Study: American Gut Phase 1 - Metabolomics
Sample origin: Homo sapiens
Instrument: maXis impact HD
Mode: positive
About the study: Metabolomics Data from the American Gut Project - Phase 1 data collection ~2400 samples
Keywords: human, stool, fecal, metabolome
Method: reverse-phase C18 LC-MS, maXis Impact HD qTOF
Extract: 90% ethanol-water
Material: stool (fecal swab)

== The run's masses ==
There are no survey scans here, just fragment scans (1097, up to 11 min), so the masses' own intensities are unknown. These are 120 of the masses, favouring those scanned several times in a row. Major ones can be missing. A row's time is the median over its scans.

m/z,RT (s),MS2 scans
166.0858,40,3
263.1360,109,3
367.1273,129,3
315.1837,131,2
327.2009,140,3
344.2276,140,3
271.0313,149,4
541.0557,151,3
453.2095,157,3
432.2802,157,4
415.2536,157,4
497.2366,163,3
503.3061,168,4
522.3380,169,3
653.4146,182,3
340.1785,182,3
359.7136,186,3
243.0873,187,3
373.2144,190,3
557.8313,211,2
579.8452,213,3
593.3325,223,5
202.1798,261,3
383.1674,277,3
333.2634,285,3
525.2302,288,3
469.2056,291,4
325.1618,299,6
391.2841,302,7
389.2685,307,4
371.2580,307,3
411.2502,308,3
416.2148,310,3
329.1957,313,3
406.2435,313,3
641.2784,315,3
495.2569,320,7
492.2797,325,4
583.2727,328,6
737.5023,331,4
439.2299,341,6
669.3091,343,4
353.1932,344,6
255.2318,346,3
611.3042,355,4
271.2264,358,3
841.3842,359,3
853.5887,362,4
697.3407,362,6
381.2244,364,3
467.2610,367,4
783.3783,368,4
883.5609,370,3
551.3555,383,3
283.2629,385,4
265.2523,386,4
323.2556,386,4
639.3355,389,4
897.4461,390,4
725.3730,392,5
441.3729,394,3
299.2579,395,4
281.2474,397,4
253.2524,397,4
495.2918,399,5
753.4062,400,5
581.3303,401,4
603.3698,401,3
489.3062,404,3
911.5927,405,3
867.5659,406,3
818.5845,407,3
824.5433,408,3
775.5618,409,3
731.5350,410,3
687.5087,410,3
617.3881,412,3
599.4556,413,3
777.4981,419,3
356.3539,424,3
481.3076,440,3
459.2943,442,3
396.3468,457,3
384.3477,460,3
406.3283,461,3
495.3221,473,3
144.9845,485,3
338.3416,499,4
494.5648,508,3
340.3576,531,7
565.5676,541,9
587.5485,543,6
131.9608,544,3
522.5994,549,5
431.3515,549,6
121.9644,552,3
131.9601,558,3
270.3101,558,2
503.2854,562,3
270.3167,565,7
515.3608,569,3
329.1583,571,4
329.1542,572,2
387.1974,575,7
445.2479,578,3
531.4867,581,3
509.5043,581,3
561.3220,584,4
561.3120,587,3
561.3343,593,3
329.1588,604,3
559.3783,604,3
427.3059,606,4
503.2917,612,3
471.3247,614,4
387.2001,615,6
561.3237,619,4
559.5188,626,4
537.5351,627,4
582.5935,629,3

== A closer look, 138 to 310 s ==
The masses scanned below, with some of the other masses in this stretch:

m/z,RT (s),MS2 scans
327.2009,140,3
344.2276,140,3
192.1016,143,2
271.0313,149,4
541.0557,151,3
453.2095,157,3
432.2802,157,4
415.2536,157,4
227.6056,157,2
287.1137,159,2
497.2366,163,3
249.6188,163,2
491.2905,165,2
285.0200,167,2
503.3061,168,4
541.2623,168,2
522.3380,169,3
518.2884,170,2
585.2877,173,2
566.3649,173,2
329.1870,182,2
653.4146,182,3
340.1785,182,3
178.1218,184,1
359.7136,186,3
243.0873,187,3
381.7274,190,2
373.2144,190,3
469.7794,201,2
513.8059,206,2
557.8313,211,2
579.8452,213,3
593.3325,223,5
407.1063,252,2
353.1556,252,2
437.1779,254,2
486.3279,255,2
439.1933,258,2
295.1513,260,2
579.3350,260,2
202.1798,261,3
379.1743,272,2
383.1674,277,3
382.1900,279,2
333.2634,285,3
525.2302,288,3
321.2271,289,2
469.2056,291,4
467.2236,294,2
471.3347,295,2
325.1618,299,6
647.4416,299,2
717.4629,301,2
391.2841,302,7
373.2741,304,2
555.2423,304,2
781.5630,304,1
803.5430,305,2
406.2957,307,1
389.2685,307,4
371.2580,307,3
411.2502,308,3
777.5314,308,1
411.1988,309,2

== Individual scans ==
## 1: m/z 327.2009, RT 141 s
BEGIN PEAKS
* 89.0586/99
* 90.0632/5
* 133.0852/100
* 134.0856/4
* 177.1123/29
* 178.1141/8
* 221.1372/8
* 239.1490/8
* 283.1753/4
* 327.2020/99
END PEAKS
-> Composition C14H31O8+; not identified further. (p = 1.00). Class: Organooxygen compounds.
Peak assignments: 327.2020 C14H31O8+ precursor; 283.1753 C12H27O7+ (loss of C2H4O); 239.1490 C10H23O6+ (loss of C4H8O2); 221.1372 C10H21O5+ (loss of C4H10O3); 177.1123 C8H17O4+ (loss of C6H14O4); 133.0852 C6H13O3+ (loss of C8H18O5); 89.0586 C4H9O2+

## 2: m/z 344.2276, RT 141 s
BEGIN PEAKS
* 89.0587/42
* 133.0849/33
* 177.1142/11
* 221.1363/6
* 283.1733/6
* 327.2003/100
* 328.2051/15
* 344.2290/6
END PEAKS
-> C14H30O8, seen as [M+NH4]+; assigned to heptaethylene glycol, OCCOCCOCCOCCOCCOCCOCCO. (p = 0.97). Class: Organooxygen compounds.
Candidates for C14H30O8 [M+NH4]+, with the chance of each: 97% heptaethylene glycol, OCCOCCOCCOCCOCCOCCOCCO; 3% something else
Peak assignments: 344.2290 C14H34NO8+ precursor; 327.2003 C14H31O8+ (loss of NH3); 283.1733 C12H27O7+ (loss of C2H7NO); 177.1142 C11H15NO+•; 133.0849 C6H13O3+; 89.0587 C4H9O2+

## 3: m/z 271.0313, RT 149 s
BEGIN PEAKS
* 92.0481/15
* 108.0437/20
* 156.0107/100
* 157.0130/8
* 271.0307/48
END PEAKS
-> Putatively sulfamethizole (C9H10N4O2S2, [M+H]+): O=S(=O)(Nc1nnc(C)s1)c1ccc(N)cc1. Compound class: Benzenoids / Benzene and substituted derivatives.
Peak assignments: 271.0307 C9H11N4O2S2+ precursor; 156.0107 C6H6NO2S+ (loss of C3H5N3S); 108.0437 C6H6NO+ (loss of C3H5N3OS2)

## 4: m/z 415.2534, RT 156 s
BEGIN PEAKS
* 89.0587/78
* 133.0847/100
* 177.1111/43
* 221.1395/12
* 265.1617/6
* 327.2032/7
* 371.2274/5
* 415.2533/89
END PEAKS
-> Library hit: Nonaethylene glycol; C18H38O10; [M+H]+; OCCOCCOCCOCCOCCOCCOCCOCCOCCO. Belongs to Organic oxygen compounds / Organooxygen compounds.
Peak assignments: 415.2533 C18H39O10+ precursor; 371.2274 C16H35O9+ (loss of C2H4O); 177.1111 C8H17O4+; 133.0847 C6H13O3+; 89.0587 C4H9O2+

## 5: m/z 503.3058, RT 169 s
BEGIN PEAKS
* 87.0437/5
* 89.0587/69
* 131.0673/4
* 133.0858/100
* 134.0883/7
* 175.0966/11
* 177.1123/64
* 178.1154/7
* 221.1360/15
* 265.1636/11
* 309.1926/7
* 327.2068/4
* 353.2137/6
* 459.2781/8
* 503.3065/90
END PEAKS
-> Neutral formula C22H46O12 ([M+H]+); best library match undecaethylene glycol, SMILES OCCOCCOCCOCCOCCOCCOCCOCCOCCOCCOCCO. (Organic oxygen compounds / Organooxygen compounds).
Peak assignments: 503.3065 C22H47O12+ precursor; 265.1636 C12H25O6+; 177.1123 C8H17O4+; 175.0966 C8H15O4+; 133.0858 C6H13O3+; 89.0587 C4H9O2+; 87.0437 C4H7O2+

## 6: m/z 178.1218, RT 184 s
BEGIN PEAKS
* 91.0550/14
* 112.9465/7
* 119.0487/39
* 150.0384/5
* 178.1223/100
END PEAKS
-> Composition C11H16NO+; not identified further. (p = 0.92).
Peak assignments: 178.1223 C11H16NO+ precursor; 119.0487 C8H7O+ (loss of C3H9N); 91.0550 C7H7+ (loss of C4H9NO)

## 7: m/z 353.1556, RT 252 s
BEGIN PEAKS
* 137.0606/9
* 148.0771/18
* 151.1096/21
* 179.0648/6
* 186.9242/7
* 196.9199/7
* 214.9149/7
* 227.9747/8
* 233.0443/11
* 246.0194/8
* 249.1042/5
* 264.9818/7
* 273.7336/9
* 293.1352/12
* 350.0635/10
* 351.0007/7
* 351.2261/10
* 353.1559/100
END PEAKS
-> Tentative composition C16H26NaO7+. A better scan would help confirm this.

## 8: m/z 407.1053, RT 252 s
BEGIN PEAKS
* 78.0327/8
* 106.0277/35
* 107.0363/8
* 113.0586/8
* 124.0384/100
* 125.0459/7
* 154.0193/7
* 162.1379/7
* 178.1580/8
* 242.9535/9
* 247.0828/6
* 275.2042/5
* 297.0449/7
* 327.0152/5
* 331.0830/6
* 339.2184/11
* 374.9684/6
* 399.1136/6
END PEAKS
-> Unknown.

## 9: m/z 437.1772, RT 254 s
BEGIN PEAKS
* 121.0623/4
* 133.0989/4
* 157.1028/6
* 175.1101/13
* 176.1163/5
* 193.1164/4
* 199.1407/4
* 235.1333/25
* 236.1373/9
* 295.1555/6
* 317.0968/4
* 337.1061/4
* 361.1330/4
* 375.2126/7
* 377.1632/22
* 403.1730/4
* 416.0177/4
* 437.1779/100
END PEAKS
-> Composition C20H30NaO9+; not identified further. A better scan would help confirm this.

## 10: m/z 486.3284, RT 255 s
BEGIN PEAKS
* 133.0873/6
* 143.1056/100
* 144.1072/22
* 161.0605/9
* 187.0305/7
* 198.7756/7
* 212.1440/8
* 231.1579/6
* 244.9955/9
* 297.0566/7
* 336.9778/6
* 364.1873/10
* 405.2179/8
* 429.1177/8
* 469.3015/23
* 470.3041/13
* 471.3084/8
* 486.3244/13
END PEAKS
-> Tentative composition C22H48NO10+. Another ion of the same compound would help confirm this. (p = 0.61).
Peak assignments: 486.3244 C22H48NO10+ precursor; 469.3015 C22H45O10+ (loss of NH3); 231.1579 C12H23O4+; 212.1440 C15H18N+; 143.1056 C8H15O2+

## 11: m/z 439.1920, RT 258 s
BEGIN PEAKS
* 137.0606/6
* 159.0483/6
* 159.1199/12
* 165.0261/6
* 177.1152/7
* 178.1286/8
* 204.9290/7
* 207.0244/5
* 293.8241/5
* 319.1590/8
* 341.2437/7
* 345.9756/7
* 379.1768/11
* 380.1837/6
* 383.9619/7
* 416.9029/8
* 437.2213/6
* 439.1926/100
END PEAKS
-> Tentative composition C20H32NaO9+. A better scan would help confirm this.

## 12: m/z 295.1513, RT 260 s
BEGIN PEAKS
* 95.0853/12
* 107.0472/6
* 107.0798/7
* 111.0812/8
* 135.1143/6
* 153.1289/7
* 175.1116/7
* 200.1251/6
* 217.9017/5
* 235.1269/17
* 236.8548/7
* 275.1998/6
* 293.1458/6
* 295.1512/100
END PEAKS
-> Tentative composition C14H24NaO5+. A better scan would help confirm this.

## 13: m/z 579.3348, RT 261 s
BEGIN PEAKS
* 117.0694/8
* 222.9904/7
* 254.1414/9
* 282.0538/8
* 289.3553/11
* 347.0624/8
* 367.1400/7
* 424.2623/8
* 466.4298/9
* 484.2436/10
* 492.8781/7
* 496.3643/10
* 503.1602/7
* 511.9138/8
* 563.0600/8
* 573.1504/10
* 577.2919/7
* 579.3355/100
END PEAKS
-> Composition C26H52NaO12+; not identified further. Another ion of the same compound would help confirm this.

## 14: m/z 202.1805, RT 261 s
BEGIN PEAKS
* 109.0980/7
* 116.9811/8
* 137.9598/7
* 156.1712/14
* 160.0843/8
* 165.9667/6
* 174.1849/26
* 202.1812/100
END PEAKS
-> Composition C11H24NO2+; not identified further.

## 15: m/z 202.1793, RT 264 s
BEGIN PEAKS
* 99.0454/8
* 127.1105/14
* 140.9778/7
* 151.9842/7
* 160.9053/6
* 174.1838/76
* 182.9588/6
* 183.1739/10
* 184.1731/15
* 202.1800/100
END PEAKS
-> Tentative composition C11H24NO2+.

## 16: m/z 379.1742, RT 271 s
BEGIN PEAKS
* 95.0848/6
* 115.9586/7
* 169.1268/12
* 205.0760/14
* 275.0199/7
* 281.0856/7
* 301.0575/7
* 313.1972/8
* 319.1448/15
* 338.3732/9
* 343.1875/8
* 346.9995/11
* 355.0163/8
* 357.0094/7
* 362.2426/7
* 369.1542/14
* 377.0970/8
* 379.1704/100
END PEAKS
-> Tentative composition C18H28NaO7+. A better scan would help confirm this.

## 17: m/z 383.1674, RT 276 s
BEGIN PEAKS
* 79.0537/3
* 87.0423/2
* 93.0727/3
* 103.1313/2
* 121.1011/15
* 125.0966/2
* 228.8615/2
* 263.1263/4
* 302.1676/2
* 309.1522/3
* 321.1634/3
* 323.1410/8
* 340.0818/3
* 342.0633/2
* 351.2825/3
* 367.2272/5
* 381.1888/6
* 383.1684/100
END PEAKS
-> Tentative composition C17H28NaO8+. A better scan would help confirm this.

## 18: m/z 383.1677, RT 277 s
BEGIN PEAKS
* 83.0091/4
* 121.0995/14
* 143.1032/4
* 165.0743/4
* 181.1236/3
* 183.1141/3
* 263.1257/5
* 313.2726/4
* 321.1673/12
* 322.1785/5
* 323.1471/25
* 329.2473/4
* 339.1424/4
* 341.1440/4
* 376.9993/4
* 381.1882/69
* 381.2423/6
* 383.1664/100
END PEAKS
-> Tentative composition C17H28NaO8+. A better scan would help confirm this.

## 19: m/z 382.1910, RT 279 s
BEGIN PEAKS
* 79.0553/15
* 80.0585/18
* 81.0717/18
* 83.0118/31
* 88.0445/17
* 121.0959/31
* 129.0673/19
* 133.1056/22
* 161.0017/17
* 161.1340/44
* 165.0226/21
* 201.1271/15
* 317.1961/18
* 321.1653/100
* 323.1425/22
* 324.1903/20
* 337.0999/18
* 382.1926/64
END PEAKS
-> Small ions: 121.0959 C4H13N2O2+, 83.0118 C4H3O2+.

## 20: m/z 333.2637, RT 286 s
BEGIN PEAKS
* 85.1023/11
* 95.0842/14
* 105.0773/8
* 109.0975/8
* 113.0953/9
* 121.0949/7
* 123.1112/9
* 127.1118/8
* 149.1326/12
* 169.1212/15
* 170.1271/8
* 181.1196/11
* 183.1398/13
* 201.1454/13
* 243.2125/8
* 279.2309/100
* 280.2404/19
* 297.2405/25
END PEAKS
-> Ion C18H37O5+, likely [M+H]+ of C18H36O5; structure open. (p = 0.81).
Candidates for C18H36O5 [M+H]+, with the chance of each: 9% Isophloionolic acid, O=C(O)CCCCCCCC(O)C(O)CCCCCCCCO; 4% 9,10,13-trihydroxystearic acid, CCCCCC(O)CCC(O)C(O)CCCCCCCC(=O)O; 4% 9,10,12-trihydroxyoctadecanoic acid, CCCCCCC(O)CC(O)C(O)CCCCCCCC(=O)O; 83% something else
Peak assignments: 297.2405 C18H33O3+ (loss of 2 H2O); 279.2309 C18H31O2+ (loss of 3 H2O); 169.1212 C10H17O2+; 149.1326 C11H17+; 127.1118 C8H15O+; 113.0953 C7H13O+

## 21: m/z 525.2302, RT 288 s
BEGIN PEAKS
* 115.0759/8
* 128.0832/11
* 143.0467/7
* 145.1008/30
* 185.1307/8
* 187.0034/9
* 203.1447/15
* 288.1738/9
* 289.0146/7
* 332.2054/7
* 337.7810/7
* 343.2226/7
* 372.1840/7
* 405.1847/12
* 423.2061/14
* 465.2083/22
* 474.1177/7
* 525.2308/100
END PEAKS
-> Tentative composition C24H38NaO11+. A better scan would help confirm this.

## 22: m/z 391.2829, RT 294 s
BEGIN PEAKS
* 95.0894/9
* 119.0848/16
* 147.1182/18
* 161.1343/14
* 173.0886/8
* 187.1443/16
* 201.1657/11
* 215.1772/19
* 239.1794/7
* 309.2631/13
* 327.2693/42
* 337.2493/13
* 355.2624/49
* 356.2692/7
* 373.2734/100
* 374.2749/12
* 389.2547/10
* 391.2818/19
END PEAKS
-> Composition C24H39O4+; not identified further. (p = 0.99). Class: Steroids and steroid derivatives.
Peak assignments: 391.2818 C24H39O4+ precursor; 373.2734 C24H37O3+ (loss of H2O); 355.2624 C24H35O2+ (loss of 2 H2O); 327.2693 C23H35O+ (loss of CH2O2 + H2O); 119.0848 C9H11+

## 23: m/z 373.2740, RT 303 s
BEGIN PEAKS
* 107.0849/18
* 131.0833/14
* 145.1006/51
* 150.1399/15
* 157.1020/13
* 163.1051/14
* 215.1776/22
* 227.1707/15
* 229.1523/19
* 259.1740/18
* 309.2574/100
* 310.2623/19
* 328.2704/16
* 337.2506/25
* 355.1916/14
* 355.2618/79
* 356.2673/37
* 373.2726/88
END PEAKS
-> Composition C24H37O3+; not identified further. (p = 1.00). Class: Steroids and steroid derivatives.
Peak assignments: 373.2726 C24H37O3+ precursor; 355.2618 C24H35O2+ (loss of H2O); 337.2506 C24H33O+ (loss of 2 H2O); 309.2574 C23H33+ (loss of CH2O2 + H2O); 215.1776 C16H23+ (loss of C8H14O3); 145.1006 C11H13+; 107.0849 C8H11+

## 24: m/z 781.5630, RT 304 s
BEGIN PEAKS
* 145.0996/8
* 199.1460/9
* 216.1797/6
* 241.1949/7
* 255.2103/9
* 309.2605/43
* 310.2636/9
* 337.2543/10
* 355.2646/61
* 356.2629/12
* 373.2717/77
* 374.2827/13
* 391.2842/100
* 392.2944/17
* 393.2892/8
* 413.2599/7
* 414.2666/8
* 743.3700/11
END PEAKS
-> Composition C48H77O8+; not identified further. (p = 1.00). Class: Steroids and steroid derivatives.
Peak assignments: 391.2842 C24H39O4+; 374.2827 C24H38O3+•; 373.2717 C24H37O3+; 355.2646 C24H35O2+; 255.2103 C19H27+; 241.1949 C18H25+

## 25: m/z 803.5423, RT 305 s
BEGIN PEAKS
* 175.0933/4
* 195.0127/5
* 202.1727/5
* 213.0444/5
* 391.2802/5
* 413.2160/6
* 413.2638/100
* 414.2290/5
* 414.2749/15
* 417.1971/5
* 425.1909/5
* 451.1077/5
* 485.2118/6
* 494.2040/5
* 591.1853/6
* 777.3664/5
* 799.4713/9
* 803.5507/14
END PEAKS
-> Composition C48H76NaO8+; not identified further. (p = 0.99). Class: Steroids and steroid derivatives.
Peak assignments: 803.5507 C48H76NaO8+ precursor; 485.2118 C25H34NaO8+; 413.2638 C24H38NaO4+; 391.2802 C22H40NaO4+; 195.0127 C5H7O8+

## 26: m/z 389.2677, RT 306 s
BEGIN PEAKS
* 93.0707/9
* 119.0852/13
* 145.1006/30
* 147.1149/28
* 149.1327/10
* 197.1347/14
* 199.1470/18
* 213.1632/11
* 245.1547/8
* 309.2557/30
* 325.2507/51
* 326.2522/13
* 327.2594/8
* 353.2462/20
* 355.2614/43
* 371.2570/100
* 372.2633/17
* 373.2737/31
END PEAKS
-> Composition C24H37O4+; not identified further. (p = 1.00). Class: Steroids and steroid derivatives.
Peak assignments: 371.2570 C24H35O3+ (loss of H2O); 353.2462 C24H33O2+ (loss of 2 H2O); 325.2507 C23H33O+ (loss of CH2O2 + H2O); 309.2557 C23H33+ (loss of CH4O4); 213.1632 C16H21+ (loss of C8H16O4); 199.1470 C15H19+ (loss of C9H18O4); 149.1327 C11H17+; 145.1006 C11H13+; 119.0852 C9H11+

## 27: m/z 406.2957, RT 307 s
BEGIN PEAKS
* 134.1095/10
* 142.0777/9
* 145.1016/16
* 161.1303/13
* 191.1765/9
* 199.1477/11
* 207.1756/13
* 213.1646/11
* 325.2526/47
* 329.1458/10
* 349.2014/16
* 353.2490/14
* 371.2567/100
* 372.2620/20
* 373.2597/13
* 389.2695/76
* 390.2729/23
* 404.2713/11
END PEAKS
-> Composition C24H40NO4+; not identified further. (p = 0.98).
Candidates for C24H36O4 [M+NH4]+, with the chance of each: 25% 3,12-Diketocholanic acid, CC(CCC(=O)O)C1CCC2C3CCC4CC(=O)CCC4(C)C3CC(=O)C12C; 7% 3,7-Diketocholanic acid, CC(CCC(=O)O)C1CCC2C3C(=O)CC4CC(=O)CCC4(C)C3CCC12C; 68% something else
Peak assignments: 389.2695 C24H37O4+ (loss of NH3); 371.2567 C24H35O3+ (loss of H2O + NH3); 353.2490 C24H33O2+ (loss of 2 H2O + NH3); 325.2526 C23H33O+; 213.1646 C16H21+ (loss of C8H19NO4); 199.1477 C15H19+; 145.1016 C11H13+; 134.1095 C10H14+•

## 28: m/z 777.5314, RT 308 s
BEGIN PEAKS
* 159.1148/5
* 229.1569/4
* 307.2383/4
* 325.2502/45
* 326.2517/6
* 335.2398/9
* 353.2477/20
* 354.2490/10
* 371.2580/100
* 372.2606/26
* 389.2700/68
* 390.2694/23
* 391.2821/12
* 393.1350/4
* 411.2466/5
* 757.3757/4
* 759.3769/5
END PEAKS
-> Composition C48H73O8+; not identified further. (p = 1.00). Class: Steroids and steroid derivatives.
Peak assignments: 393.1350 C23H21O6+; 391.2821 C24H39O4+; 389.2700 C24H37O4+; 371.2580 C24H35O3+; 353.2477 C24H33O2+; 325.2502 C23H33O+; 229.1569 C16H21O+

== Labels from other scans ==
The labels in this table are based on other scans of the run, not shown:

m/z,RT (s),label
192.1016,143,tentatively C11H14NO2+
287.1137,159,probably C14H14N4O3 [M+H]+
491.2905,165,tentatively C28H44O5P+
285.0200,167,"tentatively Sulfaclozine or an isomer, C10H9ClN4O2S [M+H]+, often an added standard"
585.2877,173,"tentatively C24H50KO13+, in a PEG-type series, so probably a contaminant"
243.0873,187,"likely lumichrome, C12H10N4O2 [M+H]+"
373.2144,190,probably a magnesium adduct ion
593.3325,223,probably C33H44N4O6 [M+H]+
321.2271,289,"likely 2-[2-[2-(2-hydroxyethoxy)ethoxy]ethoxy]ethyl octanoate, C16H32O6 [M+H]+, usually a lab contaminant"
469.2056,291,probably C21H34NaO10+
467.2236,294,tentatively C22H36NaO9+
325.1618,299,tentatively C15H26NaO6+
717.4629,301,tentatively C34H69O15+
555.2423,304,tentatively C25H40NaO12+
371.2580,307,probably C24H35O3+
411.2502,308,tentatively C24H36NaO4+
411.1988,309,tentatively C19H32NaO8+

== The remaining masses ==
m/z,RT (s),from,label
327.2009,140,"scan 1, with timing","probably [M+H]+ of the molecule that gives 344.2276 (heptaethylene glycol), usually a lab contaminant"
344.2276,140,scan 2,"heptaethylene glycol, C14H30O8 [M+NH4]+, usually a lab contaminant"
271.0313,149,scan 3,"putatively sulfamethizole, C9H10N4O2S2 [M+H]+, often an added standard"
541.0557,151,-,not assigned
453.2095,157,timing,"probably [M+K]+ of the molecule that gives 415.2536 (putatively Nonaethylene glycol), usually a lab contaminant"
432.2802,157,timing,"probably [M+NH4]+ of the molecule that gives 415.2536 (putatively Nonaethylene glycol), usually a lab contaminant"
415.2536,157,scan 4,"putatively Nonaethylene glycol, C18H38O10 [M+H]+, usually a lab contaminant"
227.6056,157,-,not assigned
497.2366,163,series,"likely a PEG-type polymer or detergent, in a series 44.026 Da apart in neutral mass"
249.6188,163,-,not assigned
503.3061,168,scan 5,"putatively undecaethylene glycol, C22H46O12 [M+H]+, usually a lab contaminant"
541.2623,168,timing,"probably [M+K]+ of the molecule that gives 503.3061 (putatively undecaethylene glycol), usually a lab contaminant"
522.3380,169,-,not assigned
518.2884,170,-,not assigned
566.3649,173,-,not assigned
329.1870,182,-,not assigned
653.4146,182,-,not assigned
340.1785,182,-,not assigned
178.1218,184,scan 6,C11H16NO+
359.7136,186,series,"likely a PEG-type polymer or detergent, in a series 44.026 Da apart in neutral mass"
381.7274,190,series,"likely a PEG-type polymer or detergent, in a series 44.026 Da apart in neutral mass"
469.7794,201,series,"likely a PEG-type polymer or detergent, in a series 44.026 Da apart in neutral mass"
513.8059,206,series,"likely a PEG-type polymer or detergent, in a series 44.026 Da apart in neutral mass"
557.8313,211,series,"likely a PEG-type polymer or detergent, in a series 44.026 Da apart in neutral mass"
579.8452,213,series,"likely a PEG-type polymer or detergent, in a series 44.026 Da apart in neutral mass"
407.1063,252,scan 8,not assigned
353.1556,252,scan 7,tentatively C16H26NaO7+
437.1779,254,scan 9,probably C20H30NaO9+
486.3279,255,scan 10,tentatively C22H48NO10+
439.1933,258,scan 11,tentatively C20H32NaO9+
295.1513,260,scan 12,tentatively C14H24NaO5+
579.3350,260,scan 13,probably C26H52NaO12+
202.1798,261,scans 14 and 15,probably C11H24NO2+
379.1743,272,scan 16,tentatively C18H28NaO7+
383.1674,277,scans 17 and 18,tentatively C17H28NaO8+
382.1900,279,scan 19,not assigned
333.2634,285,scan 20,probably C18H36O5 [M+H]+
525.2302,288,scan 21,tentatively C24H38NaO11+
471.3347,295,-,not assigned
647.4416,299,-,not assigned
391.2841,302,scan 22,C24H39O4+
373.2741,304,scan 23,C24H37O3+
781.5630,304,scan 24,C48H77O8+
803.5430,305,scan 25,C48H76NaO8+
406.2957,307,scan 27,C24H40NO4+
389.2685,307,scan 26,C24H37O4+
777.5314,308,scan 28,C48H73O8+

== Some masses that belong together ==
- At 140 s, 2 masses probably come from one molecule, heptaethylene glycol (C14H30O8), usually a lab contaminant: 344.2276 [M+NH4]+ and 327.2009 [M+H]+.
- At 157 s, 3 masses probably come from one molecule, putatively Nonaethylene glycol (C18H38O10), usually a lab contaminant: 415.2536 [M+H]+, 432.2802 [M+NH4]+ and 453.2095 [M+K]+.
- At 168 s, 2 masses probably come from one molecule, putatively undecaethylene glycol (C22H46O12), usually a lab contaminant: 503.3061 [M+H]+ and 541.2623 [M+K]+.